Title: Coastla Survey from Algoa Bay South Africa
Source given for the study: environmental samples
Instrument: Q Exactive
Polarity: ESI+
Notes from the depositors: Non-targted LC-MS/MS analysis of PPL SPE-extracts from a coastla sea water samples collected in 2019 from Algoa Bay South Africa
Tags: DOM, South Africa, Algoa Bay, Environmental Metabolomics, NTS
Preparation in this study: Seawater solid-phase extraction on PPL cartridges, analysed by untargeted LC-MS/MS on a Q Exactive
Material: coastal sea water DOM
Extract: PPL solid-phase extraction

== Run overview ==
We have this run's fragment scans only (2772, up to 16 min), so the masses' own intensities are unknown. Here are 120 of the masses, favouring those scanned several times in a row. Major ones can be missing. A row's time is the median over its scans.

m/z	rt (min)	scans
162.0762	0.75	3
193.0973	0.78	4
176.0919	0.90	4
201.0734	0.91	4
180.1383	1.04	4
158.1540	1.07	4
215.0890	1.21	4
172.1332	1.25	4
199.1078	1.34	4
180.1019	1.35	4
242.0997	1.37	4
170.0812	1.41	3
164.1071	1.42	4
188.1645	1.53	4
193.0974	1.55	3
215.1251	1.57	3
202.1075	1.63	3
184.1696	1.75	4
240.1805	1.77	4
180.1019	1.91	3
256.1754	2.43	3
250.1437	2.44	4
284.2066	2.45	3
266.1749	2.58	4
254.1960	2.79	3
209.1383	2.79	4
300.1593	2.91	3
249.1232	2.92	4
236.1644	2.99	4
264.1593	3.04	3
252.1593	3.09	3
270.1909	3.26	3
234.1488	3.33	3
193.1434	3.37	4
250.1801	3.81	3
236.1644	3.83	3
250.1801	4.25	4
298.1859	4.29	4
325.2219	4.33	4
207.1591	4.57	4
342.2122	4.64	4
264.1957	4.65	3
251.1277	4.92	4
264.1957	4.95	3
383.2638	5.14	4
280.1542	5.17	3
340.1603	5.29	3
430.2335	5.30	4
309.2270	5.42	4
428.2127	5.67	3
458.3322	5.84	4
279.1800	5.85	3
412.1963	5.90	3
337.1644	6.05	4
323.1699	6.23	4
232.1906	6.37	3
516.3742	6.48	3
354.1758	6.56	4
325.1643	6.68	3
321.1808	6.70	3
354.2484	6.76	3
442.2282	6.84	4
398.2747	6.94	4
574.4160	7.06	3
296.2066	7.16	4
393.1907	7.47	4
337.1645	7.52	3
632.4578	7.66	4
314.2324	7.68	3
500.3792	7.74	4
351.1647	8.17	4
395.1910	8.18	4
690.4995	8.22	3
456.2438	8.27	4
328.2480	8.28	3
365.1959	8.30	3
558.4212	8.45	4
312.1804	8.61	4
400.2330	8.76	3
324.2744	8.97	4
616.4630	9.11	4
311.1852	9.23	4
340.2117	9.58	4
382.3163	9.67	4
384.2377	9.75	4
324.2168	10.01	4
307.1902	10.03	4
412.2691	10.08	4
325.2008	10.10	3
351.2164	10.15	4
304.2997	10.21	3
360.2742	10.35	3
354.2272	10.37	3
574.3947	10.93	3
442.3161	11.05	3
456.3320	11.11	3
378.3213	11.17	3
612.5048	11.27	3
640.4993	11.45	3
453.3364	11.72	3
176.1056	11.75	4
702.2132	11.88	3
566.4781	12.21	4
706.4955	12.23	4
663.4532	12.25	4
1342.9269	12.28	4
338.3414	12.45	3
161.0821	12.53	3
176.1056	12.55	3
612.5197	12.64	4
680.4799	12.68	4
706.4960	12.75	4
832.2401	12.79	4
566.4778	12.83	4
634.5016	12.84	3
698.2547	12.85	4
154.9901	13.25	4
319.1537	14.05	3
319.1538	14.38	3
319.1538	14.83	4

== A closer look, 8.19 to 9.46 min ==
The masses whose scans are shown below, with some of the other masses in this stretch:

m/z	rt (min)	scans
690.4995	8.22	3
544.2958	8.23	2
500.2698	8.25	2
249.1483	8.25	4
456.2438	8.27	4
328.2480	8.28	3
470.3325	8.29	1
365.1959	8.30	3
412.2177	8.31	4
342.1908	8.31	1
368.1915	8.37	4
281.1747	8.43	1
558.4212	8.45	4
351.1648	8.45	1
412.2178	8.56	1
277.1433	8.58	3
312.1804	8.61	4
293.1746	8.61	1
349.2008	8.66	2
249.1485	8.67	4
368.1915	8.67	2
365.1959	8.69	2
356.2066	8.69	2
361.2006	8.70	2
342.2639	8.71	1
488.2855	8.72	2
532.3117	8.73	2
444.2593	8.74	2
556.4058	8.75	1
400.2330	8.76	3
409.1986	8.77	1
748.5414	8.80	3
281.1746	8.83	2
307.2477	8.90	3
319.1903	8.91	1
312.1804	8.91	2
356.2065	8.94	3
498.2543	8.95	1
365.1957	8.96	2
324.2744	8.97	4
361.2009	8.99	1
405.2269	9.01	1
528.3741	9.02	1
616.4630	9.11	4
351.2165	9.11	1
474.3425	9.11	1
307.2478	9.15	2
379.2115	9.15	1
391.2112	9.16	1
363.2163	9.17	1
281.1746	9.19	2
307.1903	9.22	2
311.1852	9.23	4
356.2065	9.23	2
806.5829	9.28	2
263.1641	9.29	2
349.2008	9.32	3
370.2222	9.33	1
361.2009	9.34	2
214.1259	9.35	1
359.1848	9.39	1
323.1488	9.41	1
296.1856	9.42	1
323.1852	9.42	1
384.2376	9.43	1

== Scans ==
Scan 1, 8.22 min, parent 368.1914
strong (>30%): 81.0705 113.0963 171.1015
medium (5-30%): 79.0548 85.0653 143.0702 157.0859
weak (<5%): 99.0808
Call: Ion C15H30NO9+, likely [M+NH4]+ of C15H26O9; structure open.
Fragment ions:
  79.0548 = C6H7+
  81.0705 = C6H9+
  85.0653 = C5H9O+
  99.0808 = C6H11O+
  113.0963 = C7H13O+
  143.0702 = C7H11O3+
  157.0859 = C8H13O3+
  171.1015 = C9H15O3+
Ranked candidates for C15H26O9 [M+NH4]+:
  2,2-bis(ethoxycarbonyloxymethyl)butyl ethyl carbonate, CCOC(=O)OCC(CC)(COC(=O)OCC)COC(=O)OCC, p=0.15
  not listed, p=0.85

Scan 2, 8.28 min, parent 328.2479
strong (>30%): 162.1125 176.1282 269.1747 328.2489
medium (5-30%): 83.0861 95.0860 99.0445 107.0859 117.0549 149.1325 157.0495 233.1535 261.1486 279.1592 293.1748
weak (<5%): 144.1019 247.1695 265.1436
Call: Ion C18H34NO4+, likely [M]+ of C18H34NO4; structure open.
Fragment ions:
  83.0861 = C6H11+
  95.0860 = C7H11+
  99.0445 = C5H7O2+
  107.0859 = C8H11+
  117.0549 = C5H9O3+
  144.1019 = C7H14NO2+
  149.1325 = C11H17+
  157.0495 = C7H9O4+
  162.1125 = C7H16NO3+
  176.1282 = C8H18NO3+
  233.1535 = C15H21O2+
  247.1695 = C16H23O2+
  269.1747 = C15H25O4+ loss of C3H9N
  328.2489 = C18H34NO4+ precursor

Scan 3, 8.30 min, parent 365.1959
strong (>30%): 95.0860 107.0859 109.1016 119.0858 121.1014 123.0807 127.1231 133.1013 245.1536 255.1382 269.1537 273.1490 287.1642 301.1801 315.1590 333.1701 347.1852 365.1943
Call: Ion C20H29O6+, likely [M+H]+ of C20H28O6; structure open.
Fragment ions:
  95.0860 = C7H11+
  107.0859 = C8H11+
  109.1016 = C8H13+
  119.0858 = C9H11+
  123.0807 = C8H11O+
  245.1536 = C16H21O2+
  255.1382 = C17H19O2+
  269.1537 = C18H21O2+
  273.1490 = C17H21O3+ loss of C3H8O3
  287.1642 = C18H23O3+ loss of C2H6O3
  301.1801 = C19H25O3+ loss of CH2O2 + H2O
  315.1590 = C19H23O4+
  333.1701 = C19H25O5+ loss of CH4O
  347.1852 = C20H27O5+ loss of H2O
  365.1943 = C20H29O6+ precursor

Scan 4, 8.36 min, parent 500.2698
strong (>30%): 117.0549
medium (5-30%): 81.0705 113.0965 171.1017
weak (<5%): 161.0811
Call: Tentative composition C21H42NO12+. This spectrum alone may not be enough to confirm it.
Fragment ions:
  81.0705 = C6H9+
  113.0965 = C7H13O+
  117.0549 = C5H9O3+
  171.1017 = C9H15O3+

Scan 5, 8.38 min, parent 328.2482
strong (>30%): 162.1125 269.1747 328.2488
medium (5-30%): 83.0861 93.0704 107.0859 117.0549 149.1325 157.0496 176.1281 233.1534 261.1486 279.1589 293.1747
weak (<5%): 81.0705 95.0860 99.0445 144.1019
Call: Ion C18H34NO4+, likely [M]+ of C18H34NO4; structure open.
Fragment ions:
  81.0705 = C6H9+
  83.0861 = C6H11+
  93.0704 = C7H9+
  95.0860 = C7H11+
  99.0445 = C5H7O2+
  107.0859 = C8H11+
  117.0549 = C5H9O3+
  144.1019 = C7H14NO2+
  149.1325 = C11H17+
  157.0496 = C7H9O4+
  162.1125 = C7H16NO3+
  176.1281 = C8H18NO3+
  233.1534 = C15H21O2+
  269.1747 = C15H25O4+ loss of C3H9N
  328.2488 = C18H34NO4+ precursor

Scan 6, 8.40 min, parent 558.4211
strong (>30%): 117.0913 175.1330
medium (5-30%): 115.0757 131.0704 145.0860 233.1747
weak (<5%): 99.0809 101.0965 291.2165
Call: [M+NH4]+ of C27H56O10; best candidate, uncertain: PPG (9), CC(O)COC(C)COC(C)COC(C)COC(C)COC(C)COC(C)COC(C)COC(C)CO. Class: Organooxygen compounds.
Fragment ions:
  99.0809 = C6H11O+
  101.0965 = C6H13O+
  115.0757 = C6H11O2+
  117.0913 = C6H13O2+
  131.0704 = C6H11O3+
  175.1330 = C9H19O3+
  233.1747 = C12H25O4+
Ranked candidates for C27H56O10 [M+NH4]+:
  PPG (9), CC(O)COC(C)COC(C)COC(C)COC(C)COC(C)COC(C)COC(C)COC(C)CO, p=0.66
  not listed, p=0.34

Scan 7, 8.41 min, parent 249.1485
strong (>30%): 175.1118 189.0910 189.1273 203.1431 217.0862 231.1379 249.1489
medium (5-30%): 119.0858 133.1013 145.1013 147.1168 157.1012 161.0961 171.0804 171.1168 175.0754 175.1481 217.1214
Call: Ion C15H21O3+, likely [M+H]+ of C15H20O3; structure open.
Fragment ions:
  119.0858 = C9H11+
  147.1168 = C11H15+
  157.1012 = C12H13+ loss of C3H8O3
  161.0961 = C11H13O+ loss of C4H8O2
  171.0804 = C12H11O+
  171.1168 = C13H15+ loss of C2H6O3
  175.0754 = C11H11O2+ loss of C4H10O
  175.1118 = C12H15O+ loss of C3H6O2
  175.1481 = C13H19+ loss of C2H2O3
  189.0910 = C12H13O2+ loss of C3H8O
  189.1273 = C13H17O+ loss of C2H4O2
  203.1431 = C14H19O+ loss of CH2O2
  231.1379 = C15H19O2+ loss of H2O
  249.1489 = C15H21O3+ precursor

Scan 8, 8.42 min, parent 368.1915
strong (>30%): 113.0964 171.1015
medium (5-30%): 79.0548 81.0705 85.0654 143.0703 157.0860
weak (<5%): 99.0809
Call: Ion C15H30NO9+, likely [M+NH4]+ of C15H26O9; structure open.
Fragment ions:
  79.0548 = C6H7+
  81.0705 = C6H9+
  85.0654 = C5H9O+
  99.0809 = C6H11O+
  113.0964 = C7H13O+
  143.0703 = C7H11O3+
  157.0860 = C8H13O3+
  171.1015 = C9H15O3+
Ranked candidates for C15H26O9 [M+NH4]+:
  2,2-bis(ethoxycarbonyloxymethyl)butyl ethyl carbonate, CCOC(=O)OCC(CC)(COC(=O)OCC)COC(=O)OCC, p=0.15
  not listed, p=0.85

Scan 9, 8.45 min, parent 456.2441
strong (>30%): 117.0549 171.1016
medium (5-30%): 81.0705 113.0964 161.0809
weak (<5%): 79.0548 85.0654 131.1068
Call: Ion C19H38NO11+, likely [M+NH4]+ of C19H34O11; structure open.
Fragment ions:
  79.0548 = C6H7+
  81.0705 = C6H9+
  85.0654 = C5H9O+
  113.0964 = C7H13O+
  117.0549 = C5H9O3+
  161.0809 = C7H13O4+
  171.1016 = C9H15O3+

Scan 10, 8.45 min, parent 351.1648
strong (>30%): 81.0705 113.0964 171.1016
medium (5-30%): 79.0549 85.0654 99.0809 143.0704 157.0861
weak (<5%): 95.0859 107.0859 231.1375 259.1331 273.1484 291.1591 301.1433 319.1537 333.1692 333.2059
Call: Tentative composition C15H27O9+. This ion alone may not settle the call.
Fragment ions:
  79.0549 = C6H7+
  81.0705 = C6H9+
  85.0654 = C5H9O+
  99.0809 = C6H11O+
  113.0964 = C7H13O+
  143.0704 = C7H11O3+
  157.0861 = C8H13O3+
  171.1016 = C9H15O3+

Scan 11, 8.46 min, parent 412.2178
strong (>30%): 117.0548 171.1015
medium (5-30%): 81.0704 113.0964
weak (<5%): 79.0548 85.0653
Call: Ion C17H34NO10+, likely [M+NH4]+ of C17H30O10; structure open.
Fragment ions:
  81.0704 = C6H9+
  85.0653 = C5H9O+
  113.0964 = C7H13O+
  117.0548 = C5H9O3+
  171.1015 = C9H15O3+

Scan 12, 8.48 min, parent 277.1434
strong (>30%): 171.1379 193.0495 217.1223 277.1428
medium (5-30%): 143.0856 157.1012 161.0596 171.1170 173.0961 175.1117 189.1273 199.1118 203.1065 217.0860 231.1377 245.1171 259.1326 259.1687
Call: Ion formula C16H21O4+; adduct and structure open.
Fragment ions:
  143.0856 = C11H11+
  157.1012 = C12H13+
  161.0596 = C10H9O2+
  171.1170 = C13H15+
  173.0961 = C12H13O+
  175.1117 = C12H15O+
  189.1273 = C13H17O+ loss of C3H4O3
  193.0495 = C10H9O4+ loss of C6H12
  199.1118 = C14H15O+ loss of C2H6O3
  203.1065 = C13H15O2+ loss of C3H6O2
  217.0860 = C13H13O3+ loss of C3H8O
  217.1223 = C14H17O2+ loss of C2H4O2
  231.1377 = C15H19O2+ loss of CH2O2
  245.1171 = C15H17O3+ loss of CH4O
  259.1326 = C16H19O3+ loss of H2O
  277.1428 = C16H21O4+ precursor

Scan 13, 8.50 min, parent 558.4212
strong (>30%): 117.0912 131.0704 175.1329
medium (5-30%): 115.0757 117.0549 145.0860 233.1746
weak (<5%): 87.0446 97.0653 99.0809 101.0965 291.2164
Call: Tentatively PPG (9), CC(O)COC(C)COC(C)COC(C)COC(C)COC(C)COC(C)COC(C)COC(C)CO or a related isomer (C27H56O10, [M+NH4]+).
Fragment ions:
  99.0809 = C6H11O+
  101.0965 = C6H13O+
  115.0757 = C6H11O2+
  117.0549 = C5H9O3+
  117.0912 = C6H13O2+
  131.0704 = C6H11O3+
  175.1329 = C9H19O3+
  233.1746 = C12H25O4+
Ranked candidates for C27H56O10 [M+NH4]+:
  PPG (9), CC(O)COC(C)COC(C)COC(C)COC(C)COC(C)COC(C)COC(C)COC(C)CO, p=0.48
  not listed, p=0.52

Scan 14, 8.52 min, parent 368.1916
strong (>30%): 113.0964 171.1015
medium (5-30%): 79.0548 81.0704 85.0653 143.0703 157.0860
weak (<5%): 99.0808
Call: Ion C15H30NO9+, likely [M+NH4]+ of C15H26O9; structure open.
Fragment ions:
  79.0548 = C6H7+
  81.0704 = C6H9+
  85.0653 = C5H9O+
  99.0808 = C6H11O+
  113.0964 = C7H13O+
  143.0703 = C7H11O3+
  157.0860 = C8H13O3+
  171.1015 = C9H15O3+
Ranked candidates for C15H26O9 [M+NH4]+:
  2,2-bis(ethoxycarbonyloxymethyl)butyl ethyl carbonate, CCOC(=O)OCC(CC)(COC(=O)OCC)COC(=O)OCC, p=0.15
  not listed, p=0.85

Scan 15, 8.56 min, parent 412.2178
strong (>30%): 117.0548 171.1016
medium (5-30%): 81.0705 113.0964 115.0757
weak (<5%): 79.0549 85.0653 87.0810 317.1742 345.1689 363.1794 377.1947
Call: Ion C17H34NO10+, likely [M+NH4]+ of C17H30O10; structure open.
Fragment ions:
  81.0705 = C6H9+
  85.0653 = C5H9O+
  87.0810 = C5H11O+
  113.0964 = C7H13O+
  115.0757 = C6H11O2+
  117.0548 = C5H9O3+
  171.1016 = C9H15O3+

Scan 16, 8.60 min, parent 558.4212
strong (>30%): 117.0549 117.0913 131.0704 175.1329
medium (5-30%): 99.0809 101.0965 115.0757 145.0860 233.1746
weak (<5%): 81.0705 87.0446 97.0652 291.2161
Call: Tentatively PPG (9), CC(O)COC(C)COC(C)COC(C)COC(C)COC(C)COC(C)COC(C)COC(C)CO or a related isomer (C27H56O10, [M+NH4]+).
Fragment ions:
  87.0446 = C4H7O2+
  97.0652 = C6H9O+
  99.0809 = C6H11O+
  101.0965 = C6H13O+
  115.0757 = C6H11O2+
  117.0549 = C5H9O3+
  117.0913 = C6H13O2+
  131.0704 = C6H11O3+
  175.1329 = C9H19O3+
  233.1746 = C12H25O4+
  291.2161 = C15H31O5+
Ranked candidates for C27H56O10 [M+NH4]+:
  PPG (9), CC(O)COC(C)COC(C)COC(C)COC(C)COC(C)COC(C)COC(C)COC(C)CO, p=0.48
  not listed, p=0.52

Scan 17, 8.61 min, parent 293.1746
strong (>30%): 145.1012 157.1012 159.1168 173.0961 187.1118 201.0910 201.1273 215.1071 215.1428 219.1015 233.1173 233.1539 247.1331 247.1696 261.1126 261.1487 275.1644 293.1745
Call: Ion formula C17H25O4+; adduct and structure open.
Fragment ions:
  157.1012 = C12H13+
  159.1168 = C12H15+
  173.0961 = C12H13O+
  187.1118 = C13H15O+
  201.1273 = C14H17O+ loss of C3H8O3
  215.1071 = C14H15O2+
  215.1428 = C15H19O+ loss of C2H6O3
  219.1015 = C13H15O3+ loss of C4H10O
  233.1173 = C14H17O3+ loss of C3H8O
  233.1539 = C15H21O2+ loss of C2H4O2
  247.1331 = C15H19O3+ loss of C2H6O
  247.1696 = C16H23O2+ loss of CH2O2
  261.1487 = C16H21O3+ loss of CH4O
  275.1644 = C17H23O3+ loss of H2O
  293.1745 = C17H25O4+ precursor

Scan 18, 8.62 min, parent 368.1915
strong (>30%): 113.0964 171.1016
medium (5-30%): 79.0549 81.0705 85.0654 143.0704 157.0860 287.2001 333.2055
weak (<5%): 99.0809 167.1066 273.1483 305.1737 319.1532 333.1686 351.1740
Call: Ion C15H30NO9+, likely [M+NH4]+ of C15H26O9; structure open.
Fragment ions:
  79.0549 = C6H7+
  81.0705 = C6H9+
  85.0654 = C5H9O+
  99.0809 = C6H11O+
  113.0964 = C7H13O+
  143.0704 = C7H11O3+
  157.0860 = C8H13O3+
  171.1016 = C9H15O3+
Ranked candidates for C15H26O9 [M+NH4]+:
  2,2-bis(ethoxycarbonyloxymethyl)butyl ethyl carbonate, CCOC(=O)OCC(CC)(COC(=O)OCC)COC(=O)OCC, p=0.15
  not listed, p=0.85

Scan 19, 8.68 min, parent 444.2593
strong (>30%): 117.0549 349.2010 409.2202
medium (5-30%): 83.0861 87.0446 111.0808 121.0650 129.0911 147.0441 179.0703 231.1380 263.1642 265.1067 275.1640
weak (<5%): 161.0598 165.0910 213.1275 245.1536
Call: Ion C22H38NO8+, likely [M+NH4]+ of C22H34O8; structure open.
Fragment ions:
  83.0861 = C6H11+
  87.0446 = C4H7O2+
  111.0808 = C7H11O+
  117.0549 = C5H9O3+
  121.0650 = C8H9O+
  129.0911 = C7H13O2+
  147.0441 = C9H7O2+
  165.0910 = C10H13O2+
  179.0703 = C10H11O3+
  231.1380 = C15H19O2+
  263.1642 = C16H23O3+
  349.2010 = C20H29O5+

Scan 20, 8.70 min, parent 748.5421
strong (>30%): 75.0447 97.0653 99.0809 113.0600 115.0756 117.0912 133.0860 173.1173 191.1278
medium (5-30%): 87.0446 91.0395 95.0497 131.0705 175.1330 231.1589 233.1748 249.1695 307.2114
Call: Ion C36H78NO14+, likely [M+NH4]+ of C36H74O14; structure open.
Fragment ions:
  75.0447 = C3H7O2+
  87.0446 = C4H7O2+
  91.0395 = C3H7O3+
  95.0497 = C6H7O+
  97.0653 = C6H9O+
  99.0809 = C6H11O+
  113.0600 = C6H9O2+
  115.0756 = C6H11O2+
  117.0912 = C6H13O2+
  131.0705 = C6H11O3+
  173.1173 = C9H17O3+
  175.1330 = C9H19O3+
  191.1278 = C9H19O4+
  231.1589 = C12H23O4+
  233.1748 = C12H25O4+
  249.1695 = C12H25O5+
  307.2114 = C15H31O6+

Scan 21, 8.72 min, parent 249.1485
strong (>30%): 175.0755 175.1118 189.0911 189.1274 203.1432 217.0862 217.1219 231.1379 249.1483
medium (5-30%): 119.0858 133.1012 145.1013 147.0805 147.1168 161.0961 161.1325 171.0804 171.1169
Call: Ion C15H21O3+, likely [M+H]+ of C15H20O3; structure open.
Fragment ions:
  119.0858 = C9H11+
  147.0805 = C10H11O+
  147.1168 = C11H15+
  161.0961 = C11H13O+ loss of C4H8O2
  161.1325 = C12H17+ loss of C3H4O3
  171.0804 = C12H11O+
  171.1169 = C13H15+ loss of C2H6O3
  175.0755 = C11H11O2+ loss of C4H10O
  175.1118 = C12H15O+ loss of C3H6O2
  189.0911 = C12H13O2+ loss of C3H8O
  189.1274 = C13H17O+ loss of C2H4O2
  203.1432 = C14H19O+ loss of CH2O2
  217.1219 = C14H17O2+ loss of CH4O
  231.1379 = C15H19O2+ loss of H2O
  249.1483 = C15H21O3+ precursor

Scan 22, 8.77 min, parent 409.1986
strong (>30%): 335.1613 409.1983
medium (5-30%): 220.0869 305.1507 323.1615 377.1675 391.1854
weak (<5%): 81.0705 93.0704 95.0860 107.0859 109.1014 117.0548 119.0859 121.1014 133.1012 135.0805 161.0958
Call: Tentative composition C23H30NaO5+. This ion alone may not settle the call.
Fragment ions:
  81.0705 = C6H9+
  93.0704 = C7H9+
  95.0860 = C7H11+
  107.0859 = C8H11+
  109.1014 = C8H13+
  117.0548 = C5H9O3+
  119.0859 = C9H11+
  161.0958 = C11H13O+
  220.0869 = C14H13NaO+•
  305.1507 = C19H22NaO2+
  323.1615 = C19H24NaO3+ loss of C4H6O2
  335.1613 = C20H24NaO3+ loss of C3H6O2
  409.1983 = C23H30NaO5+ precursor

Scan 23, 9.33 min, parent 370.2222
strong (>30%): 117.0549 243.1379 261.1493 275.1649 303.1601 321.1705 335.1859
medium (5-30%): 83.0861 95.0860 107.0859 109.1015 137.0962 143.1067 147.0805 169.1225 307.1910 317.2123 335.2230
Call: Ion C19H32NO6+, likely [M+NH4]+ of C19H28O6; structure open.
Fragment ions:
  83.0861 = C6H11+
  95.0860 = C7H11+
  107.0859 = C8H11+
  109.1015 = C8H13+
  117.0549 = C5H9O3+
  137.0962 = C9H13O+
  143.1067 = C8H15O2+
  147.0805 = C10H11O+
  169.1225 = C10H17O2+
  243.1379 = C16H19O2+
  261.1493 = C16H21O3+
  275.1649 = C17H23O3+
  303.1601 = C18H23O4+
  307.1910 = C18H27O4+ loss of CH5NO2
  321.1705 = C18H25O5+
  335.1859 = C19H27O5+ loss of H2O + NH3

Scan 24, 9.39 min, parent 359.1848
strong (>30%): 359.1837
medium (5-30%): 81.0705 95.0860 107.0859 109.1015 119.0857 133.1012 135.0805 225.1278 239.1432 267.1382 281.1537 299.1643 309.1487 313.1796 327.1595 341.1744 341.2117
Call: Ion formula C21H27O5+; adduct and structure open.
Fragment ions:
  81.0705 = C6H9+
  95.0860 = C7H11+
  107.0859 = C8H11+
  109.1015 = C8H13+
  119.0857 = C9H11+
  225.1278 = C16H17O+
  239.1432 = C17H19O+
  267.1382 = C18H19O2+ loss of C3H8O3
  281.1537 = C19H21O2+ loss of C2H6O3
  299.1643 = C19H23O3+ loss of C2H4O2
  309.1487 = C20H21O3+
  313.1796 = C20H25O3+ loss of CH2O2
  327.1595 = C20H23O4+ loss of CH4O
  341.1744 = C21H25O4+ loss of H2O
  359.1837 = C21H27O5+ precursor

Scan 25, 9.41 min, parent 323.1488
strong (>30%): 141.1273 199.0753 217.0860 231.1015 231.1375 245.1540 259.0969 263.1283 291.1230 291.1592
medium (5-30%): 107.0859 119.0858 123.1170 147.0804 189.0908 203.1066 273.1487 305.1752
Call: Ion C17H23O6+, likely [M+H]+ of C17H22O6; structure open.
Fragment ions:
  107.0859 = C8H11+
  119.0858 = C9H11+
  123.1170 = C9H15+
  141.1273 = C9H17O+
  147.0804 = C10H11O+
  189.0908 = C12H13O2+
  203.1066 = C13H15O2+
  217.0860 = C13H13O3+
  231.1015 = C14H15O3+ loss of C3H8O3
  231.1375 = C15H19O2+ loss of C2H4O4
  245.1540 = C16H21O2+ loss of CH2O4
  259.0969 = C15H15O4+
  263.1283 = C15H19O4+ loss of C2H4O2
  291.1230 = C16H19O5+ loss of CH4O

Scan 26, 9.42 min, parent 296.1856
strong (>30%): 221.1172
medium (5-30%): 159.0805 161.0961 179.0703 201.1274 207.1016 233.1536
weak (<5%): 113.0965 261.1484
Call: Ion formula C16H26NO4+; adduct and structure open. Class: Benzene and substituted derivatives.
Fragment ions:
  159.0805 = C11H11O+
  161.0961 = C11H13O+
  179.0703 = C10H11O3+
  201.1274 = C14H17O+
  207.1016 = C12H15O3+ loss of C4H11NO
  221.1172 = C13H17O3+ loss of C3H9NO
  233.1536 = C15H21O2+ loss of CH5NO2

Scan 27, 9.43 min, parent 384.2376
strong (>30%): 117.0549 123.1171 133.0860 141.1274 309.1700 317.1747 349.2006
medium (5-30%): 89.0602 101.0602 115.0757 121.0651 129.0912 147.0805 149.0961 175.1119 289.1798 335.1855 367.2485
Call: Ion C20H34NO6+, likely [M+NH4]+ of C20H30O6; structure open.
Fragment ions:
  89.0602 = C4H9O2+
  101.0602 = C5H9O2+
  115.0757 = C6H11O2+
  117.0549 = C5H9O3+
  121.0651 = C8H9O+
  123.1171 = C9H15+
  129.0912 = C7H13O2+
  141.1274 = C9H17O+
  147.0805 = C10H11O+
  149.0961 = C10H13O+
  175.1119 = C12H15O+
  289.1798 = C18H25O3+
  309.1700 = C17H25O5+ loss of C3H9NO
  317.1747 = C19H25O4+
  335.1855 = C19H27O5+
  349.2006 = C20H29O5+ loss of H2O + NH3

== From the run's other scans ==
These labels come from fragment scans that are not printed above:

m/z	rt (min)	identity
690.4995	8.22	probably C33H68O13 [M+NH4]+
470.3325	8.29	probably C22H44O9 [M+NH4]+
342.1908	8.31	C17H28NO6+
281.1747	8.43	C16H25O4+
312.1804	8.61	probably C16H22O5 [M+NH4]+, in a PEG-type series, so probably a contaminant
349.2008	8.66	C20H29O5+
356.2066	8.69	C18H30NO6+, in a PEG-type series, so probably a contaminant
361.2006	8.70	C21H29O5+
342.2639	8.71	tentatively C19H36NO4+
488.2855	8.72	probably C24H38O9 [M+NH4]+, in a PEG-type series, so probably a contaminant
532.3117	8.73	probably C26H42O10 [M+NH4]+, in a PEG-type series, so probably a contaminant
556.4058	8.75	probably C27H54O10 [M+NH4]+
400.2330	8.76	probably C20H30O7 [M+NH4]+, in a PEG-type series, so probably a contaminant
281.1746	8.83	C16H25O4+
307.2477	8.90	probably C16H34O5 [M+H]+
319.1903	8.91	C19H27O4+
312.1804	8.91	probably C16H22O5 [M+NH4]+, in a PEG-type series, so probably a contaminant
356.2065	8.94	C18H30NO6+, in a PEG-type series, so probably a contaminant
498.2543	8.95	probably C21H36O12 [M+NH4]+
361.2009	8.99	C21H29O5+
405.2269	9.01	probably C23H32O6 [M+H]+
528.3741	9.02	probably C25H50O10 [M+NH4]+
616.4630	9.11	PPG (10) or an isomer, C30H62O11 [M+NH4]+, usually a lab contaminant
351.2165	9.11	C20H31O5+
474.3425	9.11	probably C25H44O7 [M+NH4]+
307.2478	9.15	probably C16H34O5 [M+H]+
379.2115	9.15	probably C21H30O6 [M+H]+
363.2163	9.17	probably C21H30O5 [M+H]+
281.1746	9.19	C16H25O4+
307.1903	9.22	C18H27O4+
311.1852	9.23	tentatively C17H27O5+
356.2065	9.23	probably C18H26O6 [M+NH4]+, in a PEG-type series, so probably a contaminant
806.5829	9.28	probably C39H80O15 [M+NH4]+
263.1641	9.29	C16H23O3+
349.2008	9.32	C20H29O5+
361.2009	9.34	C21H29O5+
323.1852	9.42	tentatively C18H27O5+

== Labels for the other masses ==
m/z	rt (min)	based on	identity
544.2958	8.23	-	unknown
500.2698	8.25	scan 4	tentatively C21H42NO12+
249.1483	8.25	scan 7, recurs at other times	probably C15H20O3 [M+H]+ (perhaps background, or a peak's tail)
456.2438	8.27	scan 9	probably C19H34O11 [M+NH4]+
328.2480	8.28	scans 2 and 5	probably C18H34NO4 [M]+
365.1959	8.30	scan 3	probably C20H28O6 [M+H]+
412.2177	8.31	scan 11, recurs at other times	probably C17H30O10 [M+NH4]+ (perhaps background, or a peak's tail)
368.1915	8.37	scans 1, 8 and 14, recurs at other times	probably C15H26O9 [M+NH4]+ (perhaps background, or a peak's tail)
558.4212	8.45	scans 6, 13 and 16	tentatively PPG (9), C27H56O10 [M+NH4]+, usually a lab contaminant
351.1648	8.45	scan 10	tentatively C15H27O9+
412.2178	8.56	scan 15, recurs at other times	probably C17H30O10 [M+NH4]+ (perhaps background, or a peak's tail)
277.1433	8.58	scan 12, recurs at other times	C16H21O4+ (perhaps background, or a peak's tail)
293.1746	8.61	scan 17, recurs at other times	C17H25O4+ (perhaps background, or a peak's tail)
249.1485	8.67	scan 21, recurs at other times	probably C15H20O3 [M+H]+ (perhaps background, or a peak's tail)
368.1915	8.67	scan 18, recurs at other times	probably C15H26O9 [M+NH4]+ (perhaps background, or a peak's tail)
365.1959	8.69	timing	probably [M+H-H2O]+ of the molecule that gives 400.2330 (C20H30O7), in a PEG-type series, so probably a contaminant
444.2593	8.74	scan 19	probably C22H34O8 [M+NH4]+, in a PEG-type series, so probably a contaminant
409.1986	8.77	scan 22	tentatively C23H30NaO5+
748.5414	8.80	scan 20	probably C36H74O14 [M+NH4]+
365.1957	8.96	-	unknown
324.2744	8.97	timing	probably [M+NH4]+ of the molecule that gives 307.2477 (C16H34O5)
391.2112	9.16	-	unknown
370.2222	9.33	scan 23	probably C19H28O6 [M+NH4]+, in a PEG-type series, so probably a contaminant
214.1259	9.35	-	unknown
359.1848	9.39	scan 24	C21H27O5+
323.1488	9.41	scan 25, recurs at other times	probably C17H22O6 [M+H]+ (perhaps background, or a peak's tail)
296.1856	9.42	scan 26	C16H26NO4+, in a PEG-type series, so probably a contaminant
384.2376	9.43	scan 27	probably C20H30O6 [M+NH4]+, in a PEG-type series, so probably a contaminant

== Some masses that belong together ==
- At 8.76 min, 2 masses probably come from one molecule, C20H30O7, in a PEG-type series, so probably a contaminant: 400.2330 [M+NH4]+ and 365.1959 [M+H-H2O]+.
- At 8.90 min, 2 masses probably come from one molecule, C16H34O5: 307.2477 [M+H]+ and 324.2744 [M+NH4]+.